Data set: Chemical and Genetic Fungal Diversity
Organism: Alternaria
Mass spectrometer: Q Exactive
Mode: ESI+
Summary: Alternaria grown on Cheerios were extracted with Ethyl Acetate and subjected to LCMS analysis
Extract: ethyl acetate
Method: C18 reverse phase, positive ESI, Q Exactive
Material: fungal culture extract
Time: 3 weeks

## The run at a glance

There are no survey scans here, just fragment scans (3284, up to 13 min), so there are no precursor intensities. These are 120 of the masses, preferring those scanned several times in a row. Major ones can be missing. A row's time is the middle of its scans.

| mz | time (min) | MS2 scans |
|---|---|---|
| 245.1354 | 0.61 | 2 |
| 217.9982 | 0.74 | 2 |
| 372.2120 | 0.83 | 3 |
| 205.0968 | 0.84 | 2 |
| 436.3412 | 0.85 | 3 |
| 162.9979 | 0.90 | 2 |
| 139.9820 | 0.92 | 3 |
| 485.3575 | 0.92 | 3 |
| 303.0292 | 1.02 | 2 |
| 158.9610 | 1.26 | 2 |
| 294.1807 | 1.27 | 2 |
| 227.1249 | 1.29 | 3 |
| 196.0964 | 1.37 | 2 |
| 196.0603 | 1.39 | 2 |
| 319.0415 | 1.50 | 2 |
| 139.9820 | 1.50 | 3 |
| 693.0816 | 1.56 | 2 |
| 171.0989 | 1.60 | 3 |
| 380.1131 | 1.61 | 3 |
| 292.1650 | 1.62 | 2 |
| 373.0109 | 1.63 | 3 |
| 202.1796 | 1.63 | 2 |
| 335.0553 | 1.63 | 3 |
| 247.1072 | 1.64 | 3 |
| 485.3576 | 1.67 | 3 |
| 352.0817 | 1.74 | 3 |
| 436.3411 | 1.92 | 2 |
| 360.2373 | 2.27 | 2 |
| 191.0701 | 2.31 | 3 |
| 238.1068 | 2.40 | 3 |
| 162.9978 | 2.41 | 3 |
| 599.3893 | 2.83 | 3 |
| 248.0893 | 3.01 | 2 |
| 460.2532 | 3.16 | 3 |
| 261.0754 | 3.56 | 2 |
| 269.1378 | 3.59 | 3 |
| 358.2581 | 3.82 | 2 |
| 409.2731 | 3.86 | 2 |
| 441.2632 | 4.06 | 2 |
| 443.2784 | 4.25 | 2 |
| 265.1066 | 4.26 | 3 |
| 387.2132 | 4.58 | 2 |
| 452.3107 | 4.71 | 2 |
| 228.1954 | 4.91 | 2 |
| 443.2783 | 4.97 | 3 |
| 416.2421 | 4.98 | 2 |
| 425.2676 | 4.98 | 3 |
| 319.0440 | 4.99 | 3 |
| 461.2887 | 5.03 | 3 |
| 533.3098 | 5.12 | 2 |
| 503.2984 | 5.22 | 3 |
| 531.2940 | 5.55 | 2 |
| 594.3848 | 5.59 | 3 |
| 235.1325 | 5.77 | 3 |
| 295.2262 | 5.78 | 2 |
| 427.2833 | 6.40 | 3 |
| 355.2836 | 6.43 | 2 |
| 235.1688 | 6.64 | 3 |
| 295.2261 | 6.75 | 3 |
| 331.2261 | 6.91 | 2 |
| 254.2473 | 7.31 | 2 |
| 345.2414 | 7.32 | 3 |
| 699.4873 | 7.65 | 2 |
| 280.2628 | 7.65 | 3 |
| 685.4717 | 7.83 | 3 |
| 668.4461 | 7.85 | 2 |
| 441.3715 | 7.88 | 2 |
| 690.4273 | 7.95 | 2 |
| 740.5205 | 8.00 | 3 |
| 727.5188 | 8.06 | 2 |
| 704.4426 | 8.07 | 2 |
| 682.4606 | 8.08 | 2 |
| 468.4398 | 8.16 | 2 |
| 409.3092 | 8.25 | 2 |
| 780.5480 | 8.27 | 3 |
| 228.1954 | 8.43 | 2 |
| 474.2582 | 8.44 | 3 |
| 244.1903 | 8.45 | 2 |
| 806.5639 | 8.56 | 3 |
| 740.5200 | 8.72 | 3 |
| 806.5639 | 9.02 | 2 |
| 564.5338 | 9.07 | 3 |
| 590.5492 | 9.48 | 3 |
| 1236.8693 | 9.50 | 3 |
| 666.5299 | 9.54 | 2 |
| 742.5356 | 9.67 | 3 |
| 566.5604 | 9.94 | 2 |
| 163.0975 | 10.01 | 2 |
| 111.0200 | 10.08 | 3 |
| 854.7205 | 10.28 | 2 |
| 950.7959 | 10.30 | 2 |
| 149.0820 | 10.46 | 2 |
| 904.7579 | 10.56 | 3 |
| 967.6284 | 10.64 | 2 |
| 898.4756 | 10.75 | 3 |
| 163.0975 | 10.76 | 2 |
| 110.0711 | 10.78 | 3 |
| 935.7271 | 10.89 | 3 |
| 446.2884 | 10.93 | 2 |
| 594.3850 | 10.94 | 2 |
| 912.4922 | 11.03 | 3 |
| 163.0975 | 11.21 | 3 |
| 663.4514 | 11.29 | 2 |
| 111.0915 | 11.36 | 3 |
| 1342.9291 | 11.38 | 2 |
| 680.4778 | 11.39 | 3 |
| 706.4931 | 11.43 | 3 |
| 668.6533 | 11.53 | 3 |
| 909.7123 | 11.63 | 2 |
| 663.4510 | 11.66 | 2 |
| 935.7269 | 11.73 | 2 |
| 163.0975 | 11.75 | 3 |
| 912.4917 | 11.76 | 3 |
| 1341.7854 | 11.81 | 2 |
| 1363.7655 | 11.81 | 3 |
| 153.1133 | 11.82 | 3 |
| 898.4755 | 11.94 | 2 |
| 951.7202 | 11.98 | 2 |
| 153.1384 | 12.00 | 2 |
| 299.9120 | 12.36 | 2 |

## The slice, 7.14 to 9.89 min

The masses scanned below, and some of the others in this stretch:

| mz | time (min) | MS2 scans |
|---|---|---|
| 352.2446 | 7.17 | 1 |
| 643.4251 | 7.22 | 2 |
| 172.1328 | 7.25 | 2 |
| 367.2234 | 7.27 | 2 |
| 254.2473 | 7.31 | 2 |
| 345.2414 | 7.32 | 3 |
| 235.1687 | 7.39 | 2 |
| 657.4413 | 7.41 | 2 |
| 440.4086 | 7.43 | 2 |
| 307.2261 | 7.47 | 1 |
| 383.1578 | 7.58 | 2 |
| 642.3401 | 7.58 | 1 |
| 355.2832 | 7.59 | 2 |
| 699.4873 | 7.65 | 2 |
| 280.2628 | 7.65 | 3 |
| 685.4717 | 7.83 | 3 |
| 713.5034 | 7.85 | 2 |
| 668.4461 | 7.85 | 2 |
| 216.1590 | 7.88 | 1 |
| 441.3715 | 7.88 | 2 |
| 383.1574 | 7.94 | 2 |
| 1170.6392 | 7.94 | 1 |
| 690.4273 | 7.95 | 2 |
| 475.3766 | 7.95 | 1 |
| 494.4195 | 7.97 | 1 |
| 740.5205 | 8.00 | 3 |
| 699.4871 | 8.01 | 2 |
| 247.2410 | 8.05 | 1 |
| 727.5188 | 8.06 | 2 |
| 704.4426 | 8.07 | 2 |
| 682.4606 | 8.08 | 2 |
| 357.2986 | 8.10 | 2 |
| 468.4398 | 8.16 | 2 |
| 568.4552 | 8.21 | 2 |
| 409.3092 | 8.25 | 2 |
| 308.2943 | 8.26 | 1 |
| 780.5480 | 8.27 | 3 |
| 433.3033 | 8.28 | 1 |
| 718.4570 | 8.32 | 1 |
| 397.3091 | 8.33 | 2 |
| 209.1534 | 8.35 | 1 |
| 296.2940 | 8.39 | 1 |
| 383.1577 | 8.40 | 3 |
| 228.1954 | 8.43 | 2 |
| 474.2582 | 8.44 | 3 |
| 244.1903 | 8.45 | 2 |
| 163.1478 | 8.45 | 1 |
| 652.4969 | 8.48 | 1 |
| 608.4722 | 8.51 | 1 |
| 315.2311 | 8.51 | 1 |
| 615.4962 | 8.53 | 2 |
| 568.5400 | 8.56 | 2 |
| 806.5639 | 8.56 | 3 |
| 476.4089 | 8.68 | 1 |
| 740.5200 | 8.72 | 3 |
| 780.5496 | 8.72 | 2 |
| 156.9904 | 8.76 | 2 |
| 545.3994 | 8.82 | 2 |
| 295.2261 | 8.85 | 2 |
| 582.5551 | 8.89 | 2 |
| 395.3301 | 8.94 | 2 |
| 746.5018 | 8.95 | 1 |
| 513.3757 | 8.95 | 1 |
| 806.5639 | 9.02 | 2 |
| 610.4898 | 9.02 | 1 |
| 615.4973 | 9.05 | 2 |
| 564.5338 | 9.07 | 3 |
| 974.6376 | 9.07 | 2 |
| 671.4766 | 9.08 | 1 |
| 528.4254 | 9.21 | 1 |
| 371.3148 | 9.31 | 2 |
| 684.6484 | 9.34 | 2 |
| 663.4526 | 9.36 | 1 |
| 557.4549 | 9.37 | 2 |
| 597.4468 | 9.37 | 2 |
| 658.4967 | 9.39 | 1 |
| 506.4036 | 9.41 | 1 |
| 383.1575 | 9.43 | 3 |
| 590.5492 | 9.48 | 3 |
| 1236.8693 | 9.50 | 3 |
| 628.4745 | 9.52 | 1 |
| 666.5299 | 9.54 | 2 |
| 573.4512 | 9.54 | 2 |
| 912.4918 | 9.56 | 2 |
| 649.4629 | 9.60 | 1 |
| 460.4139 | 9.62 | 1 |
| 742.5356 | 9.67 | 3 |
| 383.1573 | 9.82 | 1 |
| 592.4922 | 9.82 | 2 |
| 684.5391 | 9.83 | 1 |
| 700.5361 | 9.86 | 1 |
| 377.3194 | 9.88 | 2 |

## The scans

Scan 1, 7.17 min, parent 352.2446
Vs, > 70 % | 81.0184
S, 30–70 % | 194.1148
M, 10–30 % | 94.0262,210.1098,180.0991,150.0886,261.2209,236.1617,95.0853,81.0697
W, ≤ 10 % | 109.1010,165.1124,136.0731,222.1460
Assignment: C18H35NNaO4+; most likely C18H35NO4 as [M+Na]+. No structure assigned.
Candidates for C18H35NO4 [M+Na]+, with the chance of each: CCCCCCCCC1OOC(CCCCCCCC(N)=O)O1 (in silico): 0.19; something else: 0.81
Peaks: 81.0697: C6H9+; 94.0262: C3H5NNaO+; 95.0853: C7H11+; 109.1010: C8H13+; 136.0731: C6H11NNaO+; 150.0886: C7H13NNaO+; 165.1124: C7H17O4+; 180.0991: C8H15NNaO2+; 194.1148: C9H17NNaO2+; 210.1098: C9H17NNaO3+; 222.1460: C11H21NNaO2+; 236.1617: C12H23NNaO2+; 261.2209: C18H29O+

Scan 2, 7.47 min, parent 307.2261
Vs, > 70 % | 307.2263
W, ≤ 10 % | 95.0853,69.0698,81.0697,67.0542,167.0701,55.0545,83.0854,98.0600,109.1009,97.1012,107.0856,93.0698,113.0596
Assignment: The ion is C19H31O3+.
Peaks: 55.0545: C4H7+; 67.0542: C5H7+; 69.0698: C5H9+; 81.0697: C6H9+; 83.0854: C6H11+; 93.0698: C7H9+; 95.0853: C7H11+; 97.1012: C7H13+; 107.0856: C8H11+; 109.1009: C8H13+; 113.0596: C6H9O2+; 167.0701: C9H11O3+; 307.2263: C19H31O3+ (precursor)

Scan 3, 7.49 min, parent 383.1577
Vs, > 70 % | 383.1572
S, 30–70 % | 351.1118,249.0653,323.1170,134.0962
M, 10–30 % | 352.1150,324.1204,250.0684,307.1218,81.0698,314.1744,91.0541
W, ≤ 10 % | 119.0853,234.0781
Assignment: By mass alone: 134.0962 C9H12N+, 119.0853 C9H11+, 91.0541 C7H7+, 81.0698 C6H9+.

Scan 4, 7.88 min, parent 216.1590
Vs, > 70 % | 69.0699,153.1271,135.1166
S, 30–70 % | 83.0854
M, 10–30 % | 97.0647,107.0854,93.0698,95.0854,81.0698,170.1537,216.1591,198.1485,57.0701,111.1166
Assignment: C11H22NO3+; most likely C11H18O3 as [M+NH4]+. No structure assigned.
Peaks: 57.0701: C4H9+; 69.0699: C5H9+; 81.0698: C6H9+; 83.0854: C6H11+; 93.0698: C7H9+; 95.0854: C7H11+; 97.0647: C6H9O+; 107.0854: C8H11+; 111.1166: C8H15+; 135.1166: C10H15+; 153.1271: C10H17O+; 170.1537: C10H20NO+; 198.1485: C11H20NO2+; 216.1591: C11H22NO3+ (precursor)

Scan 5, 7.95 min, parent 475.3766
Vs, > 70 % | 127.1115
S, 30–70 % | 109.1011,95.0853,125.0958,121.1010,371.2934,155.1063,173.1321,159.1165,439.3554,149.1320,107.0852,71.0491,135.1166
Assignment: The ion is C30H51O4+. Class: Prenol lipids.
Peaks: 71.0491: C4H7O+; 95.0853: C7H11+; 107.0852: C8H11+; 109.1011: C8H13+; 121.1010: C9H13+; 125.0958: C8H13O+; 127.1115: C8H15O+; 135.1166: C10H15+; 149.1320: C11H17+; 155.1063: C9H15O2+; 159.1165: C12H15+; 173.1321: C13H17+; 371.2934: C25H39O2+; 439.3554: C30H47O2+

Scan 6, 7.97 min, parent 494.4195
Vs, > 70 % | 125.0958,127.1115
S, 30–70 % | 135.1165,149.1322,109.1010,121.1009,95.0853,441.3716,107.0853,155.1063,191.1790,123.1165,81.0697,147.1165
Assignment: The ion is C30H56NO4+.
Peaks: 81.0697: C6H9+; 95.0853: C7H11+; 107.0853: C8H11+; 109.1010: C8H13+; 121.1009: C9H13+; 123.1165: C9H15+; 125.0958: C8H13O+; 127.1115: C8H15O+; 135.1165: C10H15+; 147.1165: C11H15+; 149.1322: C11H17+; 155.1063: C9H15O2+; 191.1790: C14H23+; 441.3716: C30H49O2+

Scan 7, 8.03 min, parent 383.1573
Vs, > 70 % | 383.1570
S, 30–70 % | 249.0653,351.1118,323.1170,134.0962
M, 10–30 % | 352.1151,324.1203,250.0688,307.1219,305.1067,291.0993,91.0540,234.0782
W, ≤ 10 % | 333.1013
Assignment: By mass alone: 134.0962 C9H12N+, 91.0540 C7H7+.

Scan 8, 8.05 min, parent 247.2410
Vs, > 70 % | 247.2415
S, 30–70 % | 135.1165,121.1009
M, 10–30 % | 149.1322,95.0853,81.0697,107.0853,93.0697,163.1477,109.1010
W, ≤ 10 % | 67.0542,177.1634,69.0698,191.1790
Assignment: The ion is C18H31+.
Peaks: 67.0542: C5H7+; 69.0698: C5H9+; 81.0697: C6H9+; 93.0697: C7H9+; 95.0853: C7H11+; 107.0853: C8H11+; 109.1010: C8H13+; 121.1009: C9H13+; 135.1165: C10H15+; 149.1322: C11H17+; 163.1477: C12H19+; 177.1634: C13H21+; 191.1790: C14H23+; 247.2415: C18H31+ (precursor)

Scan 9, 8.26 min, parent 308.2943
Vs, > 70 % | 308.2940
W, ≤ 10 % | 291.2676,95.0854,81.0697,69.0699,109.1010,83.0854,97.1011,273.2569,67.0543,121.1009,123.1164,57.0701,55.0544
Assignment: The ion is C20H38NO+.
Peaks: 55.0544: C4H7+; 57.0701: C4H9+; 67.0543: C5H7+; 69.0699: C5H9+; 81.0697: C6H9+; 83.0854: C6H11+; 95.0854: C7H11+; 97.1011: C7H13+; 109.1010: C8H13+; 121.1009: C9H13+; 123.1164: C9H15+; 273.2569: C20H33+; 291.2676: C20H35O+; 308.2940: C20H38NO+ (precursor)

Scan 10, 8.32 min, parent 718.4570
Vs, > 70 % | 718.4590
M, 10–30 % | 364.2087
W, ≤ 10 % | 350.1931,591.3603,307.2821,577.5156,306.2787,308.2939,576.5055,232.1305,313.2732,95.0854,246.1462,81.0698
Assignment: C37H65N3NaO9+; most likely C37H65N3O9 as [M+Na]+. No structure assigned. Class: Peptidomimetics.
Peaks: 81.0698: C6H9+; 95.0854: C7H11+; 232.1305: C12H19NNaO2+; 246.1462: C13H21NNaO2+; 306.2787: C20H36NO+; 308.2939: C20H38NO+; 313.2732: C19H37O3+; 350.1931: C17H29NNaO5+; 364.2087: C18H31NNaO5+; 591.3603: C30H52N2NaO8+; 718.4590: C37H65N3NaO9+ (precursor)

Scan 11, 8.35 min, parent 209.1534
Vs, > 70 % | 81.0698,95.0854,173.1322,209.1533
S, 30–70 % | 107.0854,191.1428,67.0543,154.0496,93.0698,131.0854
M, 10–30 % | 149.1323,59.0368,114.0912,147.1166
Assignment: The ion is C13H21O2+.
Peaks: 67.0543: C5H7+; 81.0698: C6H9+; 93.0698: C7H9+; 95.0854: C7H11+; 107.0854: C8H11+; 131.0854: C10H11+; 147.1166: C11H15+; 149.1323: C11H17+; 173.1322: C13H17+; 191.1428: C13H19O+; 209.1533: C13H21O2+ (precursor)

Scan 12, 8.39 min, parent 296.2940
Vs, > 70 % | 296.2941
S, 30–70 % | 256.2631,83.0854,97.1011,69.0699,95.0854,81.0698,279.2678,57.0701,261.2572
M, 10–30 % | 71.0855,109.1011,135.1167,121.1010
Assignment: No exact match. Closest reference: FA 22:1 amide ([M+H]+ 338.3417), shifted by -42.0470 (-C3H6). Ion C19H38NO+, neutral C19H37NO. Most simply C3H6 fewer (shorter chain), position undetermined. The scaffold is a hypothesis.
Peaks: 57.0701: C4H9+; 69.0699: C5H9+; 71.0855: C5H11+; 81.0698: C6H9+; 83.0854: C6H11+; 95.0854: C7H11+; 97.1011: C7H13+; 109.1011: C8H13+; 121.1010: C9H13+; 135.1167: C10H15+; 261.2572: C19H33+; 279.2678: C19H35O+; 296.2941: C19H38NO+ (precursor)

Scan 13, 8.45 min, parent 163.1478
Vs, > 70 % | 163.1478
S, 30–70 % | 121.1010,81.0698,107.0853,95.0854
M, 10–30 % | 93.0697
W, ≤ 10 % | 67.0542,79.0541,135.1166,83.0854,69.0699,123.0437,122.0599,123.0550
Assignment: The ion is C12H19+.
Peaks: 67.0542: C5H7+; 69.0699: C5H9+; 79.0541: C6H7+; 81.0698: C6H9+; 83.0854: C6H11+; 93.0697: C7H9+; 95.0854: C7H11+; 107.0853: C8H11+; 121.1010: C9H13+; 135.1166: C10H15+; 163.1478: C12H19+ (precursor)

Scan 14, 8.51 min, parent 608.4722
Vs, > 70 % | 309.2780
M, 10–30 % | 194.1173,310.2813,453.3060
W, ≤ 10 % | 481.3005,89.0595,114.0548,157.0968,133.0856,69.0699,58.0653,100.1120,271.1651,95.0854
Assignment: C32H66NO9+; most likely C32H62O9 as [M+NH4]+. No structure assigned. Class: Fatty Acyls.
Candidates for C32H62O9 [M+NH4]+, with the chance of each: CCCCCCCCC=CCCCCCCCC(=O)OCCOCCOCCOCCOCCOCCOCCO (in silico): 0.18; something else: 0.82
Peaks: 194.1173: C11H16NO2+; 309.2780: C20H37O2+; 453.3060: C22H45O9+

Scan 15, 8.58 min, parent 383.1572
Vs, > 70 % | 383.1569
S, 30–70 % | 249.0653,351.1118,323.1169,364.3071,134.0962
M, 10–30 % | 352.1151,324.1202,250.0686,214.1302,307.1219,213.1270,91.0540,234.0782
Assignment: By mass alone: 134.0962 C9H12N+, 91.0540 C7H7+.

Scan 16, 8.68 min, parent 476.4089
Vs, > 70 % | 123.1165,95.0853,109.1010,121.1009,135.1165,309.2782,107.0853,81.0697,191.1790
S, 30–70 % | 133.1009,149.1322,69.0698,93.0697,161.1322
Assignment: C30H54NO3+; most likely C30H50O3 as [M+NH4]+. No structure assigned. Class: Prenol lipids.
Peaks: 69.0698: C5H9+; 81.0697: C6H9+; 93.0697: C7H9+; 95.0853: C7H11+; 107.0853: C8H11+; 109.1010: C8H13+; 121.1009: C9H13+; 123.1165: C9H15+; 133.1009: C10H13+; 135.1165: C10H15+; 149.1322: C11H17+; 161.1322: C12H17+; 191.1790: C14H23+; 309.2782: C20H37O2+

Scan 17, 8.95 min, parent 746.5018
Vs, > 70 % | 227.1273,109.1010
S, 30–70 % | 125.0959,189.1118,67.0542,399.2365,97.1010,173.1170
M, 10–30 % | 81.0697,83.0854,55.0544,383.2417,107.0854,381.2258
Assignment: C39H72NO12+; most likely C39H68O12 as [M+NH4]+. No structure assigned.
Peaks: 55.0544: C4H7+; 67.0542: C5H7+; 81.0697: C6H9+; 83.0854: C6H11+; 97.1010: C7H13+; 107.0854: C8H11+; 109.1010: C8H13+; 125.0959: C8H13O+; 173.1170: C9H17O3+; 189.1118: C9H17O4+; 227.1273: C12H19O4+; 381.2258: C21H33O6+; 383.2417: C21H35O6+; 399.2365: C21H35O7+

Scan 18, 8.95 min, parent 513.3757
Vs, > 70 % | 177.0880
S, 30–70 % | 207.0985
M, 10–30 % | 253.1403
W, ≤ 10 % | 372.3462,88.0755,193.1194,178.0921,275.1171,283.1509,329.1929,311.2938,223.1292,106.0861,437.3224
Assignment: Tentative composition C32H50NO4+. What was isolated is the M+1 isotope of that ion.

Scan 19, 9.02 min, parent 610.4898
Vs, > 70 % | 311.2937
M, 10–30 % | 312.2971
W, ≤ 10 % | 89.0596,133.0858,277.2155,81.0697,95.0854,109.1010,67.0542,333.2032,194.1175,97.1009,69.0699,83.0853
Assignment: Tentatively CCCCCCCCCCCCCCCCCC(=O)OCCOCCOCCOCCOCCOCCOCCO or a related isomer (C32H64O9, [M+NH4]+).
Peaks: 81.0697: C6H9+; 95.0854: C7H11+; 277.2155: C18H29O2+; 311.2937: C20H39O2+

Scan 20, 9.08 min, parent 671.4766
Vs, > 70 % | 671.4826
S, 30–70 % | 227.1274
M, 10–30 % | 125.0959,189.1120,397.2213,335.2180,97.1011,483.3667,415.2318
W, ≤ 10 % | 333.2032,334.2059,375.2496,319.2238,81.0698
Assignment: By mass alone: 125.0959 C8H13O+, 97.1011 C7H13+, 81.0698 C6H9+.

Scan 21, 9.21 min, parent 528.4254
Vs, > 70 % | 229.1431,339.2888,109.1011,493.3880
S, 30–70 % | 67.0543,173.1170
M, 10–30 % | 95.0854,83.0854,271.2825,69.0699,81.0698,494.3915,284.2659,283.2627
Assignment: C30H58NO6+; most likely C30H54O6 as [M+NH4]+. No structure assigned. Class: Glycerolipids.
Peaks: 67.0543: C5H7+; 69.0699: C5H9+; 81.0698: C6H9+; 83.0854: C6H11+; 95.0854: C7H11+; 109.1011: C8H13+; 173.1170: C9H17O3+; 229.1431: C12H21O4+; 283.2627: C18H35O2+; 339.2888: C21H39O3+; 493.3880: C30H53O5+

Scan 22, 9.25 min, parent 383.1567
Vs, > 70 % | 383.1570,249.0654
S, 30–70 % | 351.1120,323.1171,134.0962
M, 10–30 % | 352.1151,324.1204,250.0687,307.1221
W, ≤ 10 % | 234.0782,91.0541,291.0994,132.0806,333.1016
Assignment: By mass alone: 134.0962 C9H12N+, 132.0806 C9H10N+, 91.0541 C7H7+.

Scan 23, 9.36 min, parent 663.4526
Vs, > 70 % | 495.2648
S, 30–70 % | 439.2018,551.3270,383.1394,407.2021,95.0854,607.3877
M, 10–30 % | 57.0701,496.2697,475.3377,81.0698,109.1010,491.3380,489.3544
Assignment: The ion is C42H64O4P+.
Candidates for C42H63O4P [M+H]+, with the chance of each: Tris(2,4-di-tert-butylphenyl)phosphate, CC(C)(C)c1ccc(OP(=O)(Oc2ccc(C(C)(C)C)cc2C(C)(C)C)Oc2ccc(C(C)(C)C)cc2C(C)(C)C)c(C(C)(C)C)c1: 0.20; tris(2,6-ditert-butylphenyl) phosphate, CC(C)(C)c1cccc(C(C)(C)C)c1OP(=O)(Oc1c(C(C)(C)C)cccc1C(C)(C)C)Oc1c(C(C)(C)C)cccc1C(C)(C)C: 0.07; tris(2,5-ditert-butylphenyl) phosphate, CC(C)(C)c1ccc(C(C)(C)C)c(OP(=O)(Oc2cc(C(C)(C)C)ccc2C(C)(C)C)Oc2cc(C(C)(C)C)ccc2C(C)(C)C)c1: 0.04; CC(C)(C)c1cc(OP(=O)(Oc2ccc(C(C)(C)C)cc2C(C)(C)C)Oc2ccc(C(C)(C)C)cc2C(C)(C)C)cc(C(C)(C)C)c1: 0.03; something else: 0.66
Peaks: 57.0701: C4H9+; 81.0698: C6H9+; 95.0854: C7H11+; 109.1010: C8H13+; 383.1394: C22H24O4P+; 439.2018: C26H32O4P+; 495.2648: C30H40O4P+; 551.3270: C34H48O4P+

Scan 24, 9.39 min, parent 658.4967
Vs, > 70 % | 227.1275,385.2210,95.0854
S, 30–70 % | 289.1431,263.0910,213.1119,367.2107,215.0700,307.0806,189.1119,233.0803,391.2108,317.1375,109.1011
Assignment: By mass alone: 109.1011 C8H13+, 95.0854 C7H11+.

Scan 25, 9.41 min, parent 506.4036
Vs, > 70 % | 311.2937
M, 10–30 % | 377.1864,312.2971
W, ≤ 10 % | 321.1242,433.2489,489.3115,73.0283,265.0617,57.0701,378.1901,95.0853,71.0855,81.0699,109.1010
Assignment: C27H56NO7+; most likely C27H52O7 as [M+NH4]+. No structure assigned.
Candidates for C27H52O7 [M+NH4]+, with the chance of each: CCCCCCCCCCCCCCCCCC(=O)OCCOCCOCCOCCC(=O)O: 0.37; CCCCCCCCCCCCCCCCCC(=O)OCCOCCOCCOCC(=O)OC: 0.19; something else: 0.44
Peaks: 73.0283: C3H5O2+; 311.2937: C20H39O2+

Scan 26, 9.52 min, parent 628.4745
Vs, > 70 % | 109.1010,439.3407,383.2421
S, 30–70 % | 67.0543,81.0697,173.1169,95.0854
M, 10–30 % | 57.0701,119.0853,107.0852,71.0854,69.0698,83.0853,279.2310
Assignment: Tentative composition C35H66NO8+.
Peaks: 57.0701: C4H9+; 67.0543: C5H7+; 69.0698: C5H9+; 71.0854: C5H11+; 81.0697: C6H9+; 83.0853: C6H11+; 95.0854: C7H11+; 107.0852: C8H11+; 109.1010: C8H13+; 119.0853: C9H11+; 173.1169: C9H17O3+; 279.2310: C18H31O2+; 383.2421: C21H35O6+; 439.3407: C26H47O5+

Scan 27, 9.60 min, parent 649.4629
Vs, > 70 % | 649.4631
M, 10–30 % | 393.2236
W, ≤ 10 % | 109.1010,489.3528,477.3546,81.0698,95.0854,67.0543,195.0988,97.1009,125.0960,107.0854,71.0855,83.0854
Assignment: C36H66NaO8+; most likely C36H66O8 as [M+Na]+. No structure assigned.
Peaks: 67.0543: C5H7+; 71.0855: C5H11+; 81.0698: C6H9+; 83.0854: C6H11+; 95.0854: C7H11+; 97.1009: C7H13+; 107.0854: C8H11+; 109.1010: C8H13+; 125.0960: C8H13O+; 195.0988: C9H16NaO3+; 393.2236: C20H34NaO6+; 477.3546: C27H50NaO5+; 489.3528: C28H50NaO5+; 649.4631: C36H66NaO8+ (precursor)

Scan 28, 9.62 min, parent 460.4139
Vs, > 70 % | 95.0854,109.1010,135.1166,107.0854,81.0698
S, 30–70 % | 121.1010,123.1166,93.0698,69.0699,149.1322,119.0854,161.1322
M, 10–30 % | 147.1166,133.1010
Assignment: C30H54NO2+; most likely C30H50O2 as [M+NH4]+. No structure assigned. Class: Prenol lipids.
Candidates for C30H50O2 [M+NH4]+, with the chance of each: diepoxysqualene, CC(=CCCC=C(C)CCC=C(C)CCC1OC1(C)C)CCC=C(C)CCC1OC1(C)C: 0.20; CC(=CCCC=C(C)CCC1OC1(C)C)CCC=C(C)CCC=C(C)CCC1OC1(C)C: 0.03; something else: 0.77
Peaks: 69.0699: C5H9+; 81.0698: C6H9+; 93.0698: C7H9+; 95.0854: C7H11+; 107.0854: C8H11+; 109.1010: C8H13+; 119.0854: C9H11+; 121.1010: C9H13+; 123.1166: C9H15+; 133.1010: C10H13+; 135.1166: C10H15+; 147.1166: C11H15+; 149.1322: C11H17+; 161.1322: C12H17+

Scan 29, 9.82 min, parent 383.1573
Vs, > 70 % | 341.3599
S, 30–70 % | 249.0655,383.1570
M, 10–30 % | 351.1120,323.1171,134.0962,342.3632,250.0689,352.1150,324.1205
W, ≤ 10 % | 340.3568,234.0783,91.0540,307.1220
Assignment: By mass alone: 134.0962 C9H12N+, 91.0540 C7H7+.

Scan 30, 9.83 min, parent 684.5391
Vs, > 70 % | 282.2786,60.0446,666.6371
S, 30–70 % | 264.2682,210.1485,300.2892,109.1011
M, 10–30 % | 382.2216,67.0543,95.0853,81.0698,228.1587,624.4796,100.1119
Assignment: The fragments point to hexosylceramide: HexCer 18:1;O2/15:1, C39H73NO8, [M+H]+.
Peaks: 60.0446: C2H6NO+; 67.0543: C5H7+; 81.0698: C6H9+; 95.0853: C7H11+; 100.1119: C6H14N+; 109.1011: C8H13+; 210.1485: C12H20NO2+; 228.1587: C12H22NO3+; 264.2682: C18H34N+; 282.2786: C18H36NO+; 300.2892: C18H38NO2+

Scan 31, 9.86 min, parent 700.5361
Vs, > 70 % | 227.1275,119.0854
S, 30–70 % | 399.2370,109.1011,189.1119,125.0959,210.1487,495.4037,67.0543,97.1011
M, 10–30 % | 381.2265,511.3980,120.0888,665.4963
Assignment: The ion is C39H74NO9+.
Peaks: 67.0543: C5H7+; 97.1011: C7H13+; 109.1011: C8H13+; 119.0854: C9H11+; 125.0959: C8H13O+; 189.1119: C9H17O4+; 210.1487: C12H20NO2+; 227.1275: C12H19O4+; 381.2265: C21H33O6+; 399.2370: C21H35O7+; 495.4037: C30H55O5+; 511.3980: C30H55O6+; 665.4963: C39H69O8+

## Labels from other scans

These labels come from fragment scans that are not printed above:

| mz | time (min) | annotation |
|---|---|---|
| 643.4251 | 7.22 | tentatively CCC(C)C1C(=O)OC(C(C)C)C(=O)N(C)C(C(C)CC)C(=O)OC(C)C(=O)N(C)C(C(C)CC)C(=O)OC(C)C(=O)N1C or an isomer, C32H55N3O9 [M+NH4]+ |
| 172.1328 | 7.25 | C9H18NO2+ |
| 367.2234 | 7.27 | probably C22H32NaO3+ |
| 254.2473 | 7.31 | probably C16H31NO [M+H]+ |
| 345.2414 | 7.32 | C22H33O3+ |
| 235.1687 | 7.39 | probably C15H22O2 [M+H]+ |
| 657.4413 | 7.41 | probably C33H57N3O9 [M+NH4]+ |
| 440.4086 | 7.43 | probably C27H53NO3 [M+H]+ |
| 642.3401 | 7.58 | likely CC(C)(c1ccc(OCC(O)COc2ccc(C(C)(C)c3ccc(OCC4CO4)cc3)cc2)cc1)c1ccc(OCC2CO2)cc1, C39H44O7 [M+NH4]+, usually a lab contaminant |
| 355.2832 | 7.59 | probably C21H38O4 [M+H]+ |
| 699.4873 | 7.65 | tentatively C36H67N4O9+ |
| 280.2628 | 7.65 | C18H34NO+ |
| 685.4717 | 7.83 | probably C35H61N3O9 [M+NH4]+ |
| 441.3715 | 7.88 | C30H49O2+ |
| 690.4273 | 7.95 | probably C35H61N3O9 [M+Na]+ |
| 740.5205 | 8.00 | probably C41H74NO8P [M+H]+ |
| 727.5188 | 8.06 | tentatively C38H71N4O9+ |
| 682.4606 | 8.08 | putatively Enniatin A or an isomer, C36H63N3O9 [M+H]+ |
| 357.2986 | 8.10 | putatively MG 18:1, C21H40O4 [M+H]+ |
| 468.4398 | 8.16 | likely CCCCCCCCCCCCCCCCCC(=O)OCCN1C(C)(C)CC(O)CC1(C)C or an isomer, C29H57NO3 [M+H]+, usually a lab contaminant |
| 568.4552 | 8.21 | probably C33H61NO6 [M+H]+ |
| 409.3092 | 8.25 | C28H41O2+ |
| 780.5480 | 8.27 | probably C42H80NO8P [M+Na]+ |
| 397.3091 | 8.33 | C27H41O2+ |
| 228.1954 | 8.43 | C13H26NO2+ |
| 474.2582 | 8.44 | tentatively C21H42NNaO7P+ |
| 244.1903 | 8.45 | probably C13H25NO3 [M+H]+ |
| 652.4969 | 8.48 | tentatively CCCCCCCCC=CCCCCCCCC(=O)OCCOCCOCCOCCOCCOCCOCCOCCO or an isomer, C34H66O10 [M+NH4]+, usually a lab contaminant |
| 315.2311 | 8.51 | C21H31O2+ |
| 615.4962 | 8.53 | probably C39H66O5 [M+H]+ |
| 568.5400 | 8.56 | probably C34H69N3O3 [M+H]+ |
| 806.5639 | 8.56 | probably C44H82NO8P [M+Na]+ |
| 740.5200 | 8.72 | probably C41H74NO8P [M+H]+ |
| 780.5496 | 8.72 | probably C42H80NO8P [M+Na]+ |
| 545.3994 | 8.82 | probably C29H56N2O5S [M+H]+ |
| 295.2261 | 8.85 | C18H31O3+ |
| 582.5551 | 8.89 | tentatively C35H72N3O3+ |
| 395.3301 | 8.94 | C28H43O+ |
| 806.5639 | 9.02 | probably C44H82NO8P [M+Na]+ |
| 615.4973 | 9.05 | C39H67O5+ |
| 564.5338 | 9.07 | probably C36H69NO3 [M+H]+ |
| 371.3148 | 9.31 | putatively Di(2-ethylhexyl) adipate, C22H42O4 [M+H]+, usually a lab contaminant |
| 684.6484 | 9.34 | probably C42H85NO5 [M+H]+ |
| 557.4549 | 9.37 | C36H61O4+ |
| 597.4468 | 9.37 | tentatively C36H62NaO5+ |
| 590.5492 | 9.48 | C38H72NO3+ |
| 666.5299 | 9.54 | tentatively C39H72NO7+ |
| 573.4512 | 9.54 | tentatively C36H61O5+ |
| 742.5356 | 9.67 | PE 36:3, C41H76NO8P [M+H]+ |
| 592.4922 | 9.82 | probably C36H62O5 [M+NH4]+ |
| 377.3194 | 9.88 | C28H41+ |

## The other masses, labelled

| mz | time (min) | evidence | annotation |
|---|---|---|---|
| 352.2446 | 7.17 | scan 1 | probably C18H35NO4 [M+Na]+ |
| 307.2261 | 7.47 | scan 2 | C19H31O3+ |
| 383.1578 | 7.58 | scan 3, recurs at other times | no label (perhaps background, or a peak's tail) |
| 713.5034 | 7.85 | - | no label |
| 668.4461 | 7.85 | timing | probably [M+H]+ of the molecule that gives 685.4717 (C35H61N3O9) |
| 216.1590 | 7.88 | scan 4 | probably C11H18O3 [M+NH4]+ |
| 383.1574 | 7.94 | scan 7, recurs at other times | no label (perhaps background, or a peak's tail) |
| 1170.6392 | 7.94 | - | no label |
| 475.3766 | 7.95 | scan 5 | C30H51O4+ |
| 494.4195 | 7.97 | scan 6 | C30H56NO4+ |
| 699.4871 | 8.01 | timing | probably [M+NH4]+ of the molecule that gives 682.4606 (putatively Enniatin A or an isomer) |
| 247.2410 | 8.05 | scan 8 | C18H31+ |
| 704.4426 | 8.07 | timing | probably [M+Na]+ of the molecule that gives 682.4606 (putatively Enniatin A or an isomer) |
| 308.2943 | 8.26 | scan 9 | C20H38NO+ |
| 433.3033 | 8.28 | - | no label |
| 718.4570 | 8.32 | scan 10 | probably C37H65N3O9 [M+Na]+ |
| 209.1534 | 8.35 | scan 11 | C13H21O2+ |
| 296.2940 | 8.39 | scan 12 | probably C19H37NO [M+H]+ |
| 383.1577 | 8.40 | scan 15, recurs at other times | no label (perhaps background, or a peak's tail) |
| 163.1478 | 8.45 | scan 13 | C12H19+ |
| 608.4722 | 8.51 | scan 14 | probably C32H62O9 [M+NH4]+ |
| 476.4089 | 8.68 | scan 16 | probably C30H50O3 [M+NH4]+ |
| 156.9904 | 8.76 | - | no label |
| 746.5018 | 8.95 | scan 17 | probably C39H68O12 [M+NH4]+ |
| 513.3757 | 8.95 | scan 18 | perhaps an isotope peak of C32H50NO4+ |
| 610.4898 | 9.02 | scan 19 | tentatively CCCCCCCCCCCCCCCCCC(=O)OCCOCCOCCOCCOCCOCCOCCO or an isomer, C32H64O9 [M+NH4]+, usually a lab contaminant |
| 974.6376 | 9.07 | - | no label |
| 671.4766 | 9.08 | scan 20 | no label |
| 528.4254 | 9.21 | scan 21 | probably C30H54O6 [M+NH4]+ |
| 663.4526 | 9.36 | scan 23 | C42H64O4P+ |
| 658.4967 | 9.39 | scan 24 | no label |
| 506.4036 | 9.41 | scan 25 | probably C27H52O7 [M+NH4]+ |
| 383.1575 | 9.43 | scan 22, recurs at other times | no label (perhaps background, or a peak's tail) |
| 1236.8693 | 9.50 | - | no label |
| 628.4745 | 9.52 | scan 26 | tentatively C35H66NO8+ |
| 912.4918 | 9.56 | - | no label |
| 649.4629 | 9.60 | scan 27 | probably C36H66O8 [M+Na]+ |
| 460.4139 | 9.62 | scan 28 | probably C30H50O2 [M+NH4]+ |
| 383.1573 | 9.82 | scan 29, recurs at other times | no label (perhaps background, or a peak's tail) |
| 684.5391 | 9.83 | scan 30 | HexCer 18:1;O2/15:1, C39H73NO8 [M+H]+ |
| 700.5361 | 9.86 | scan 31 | C39H74NO9+ |

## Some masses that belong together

- At 7.83 min, 2 masses probably come from one molecule, C35H61N3O9: 685.4717 [M+NH4]+ and 668.4461 [M+H]+.
- At 8.08 min, 3 masses probably come from one molecule, putatively Enniatin A or an isomer (C36H63N3O9): 682.4606 [M+H]+, 704.4426 [M+Na]+ and 699.4871 [M+NH4]+.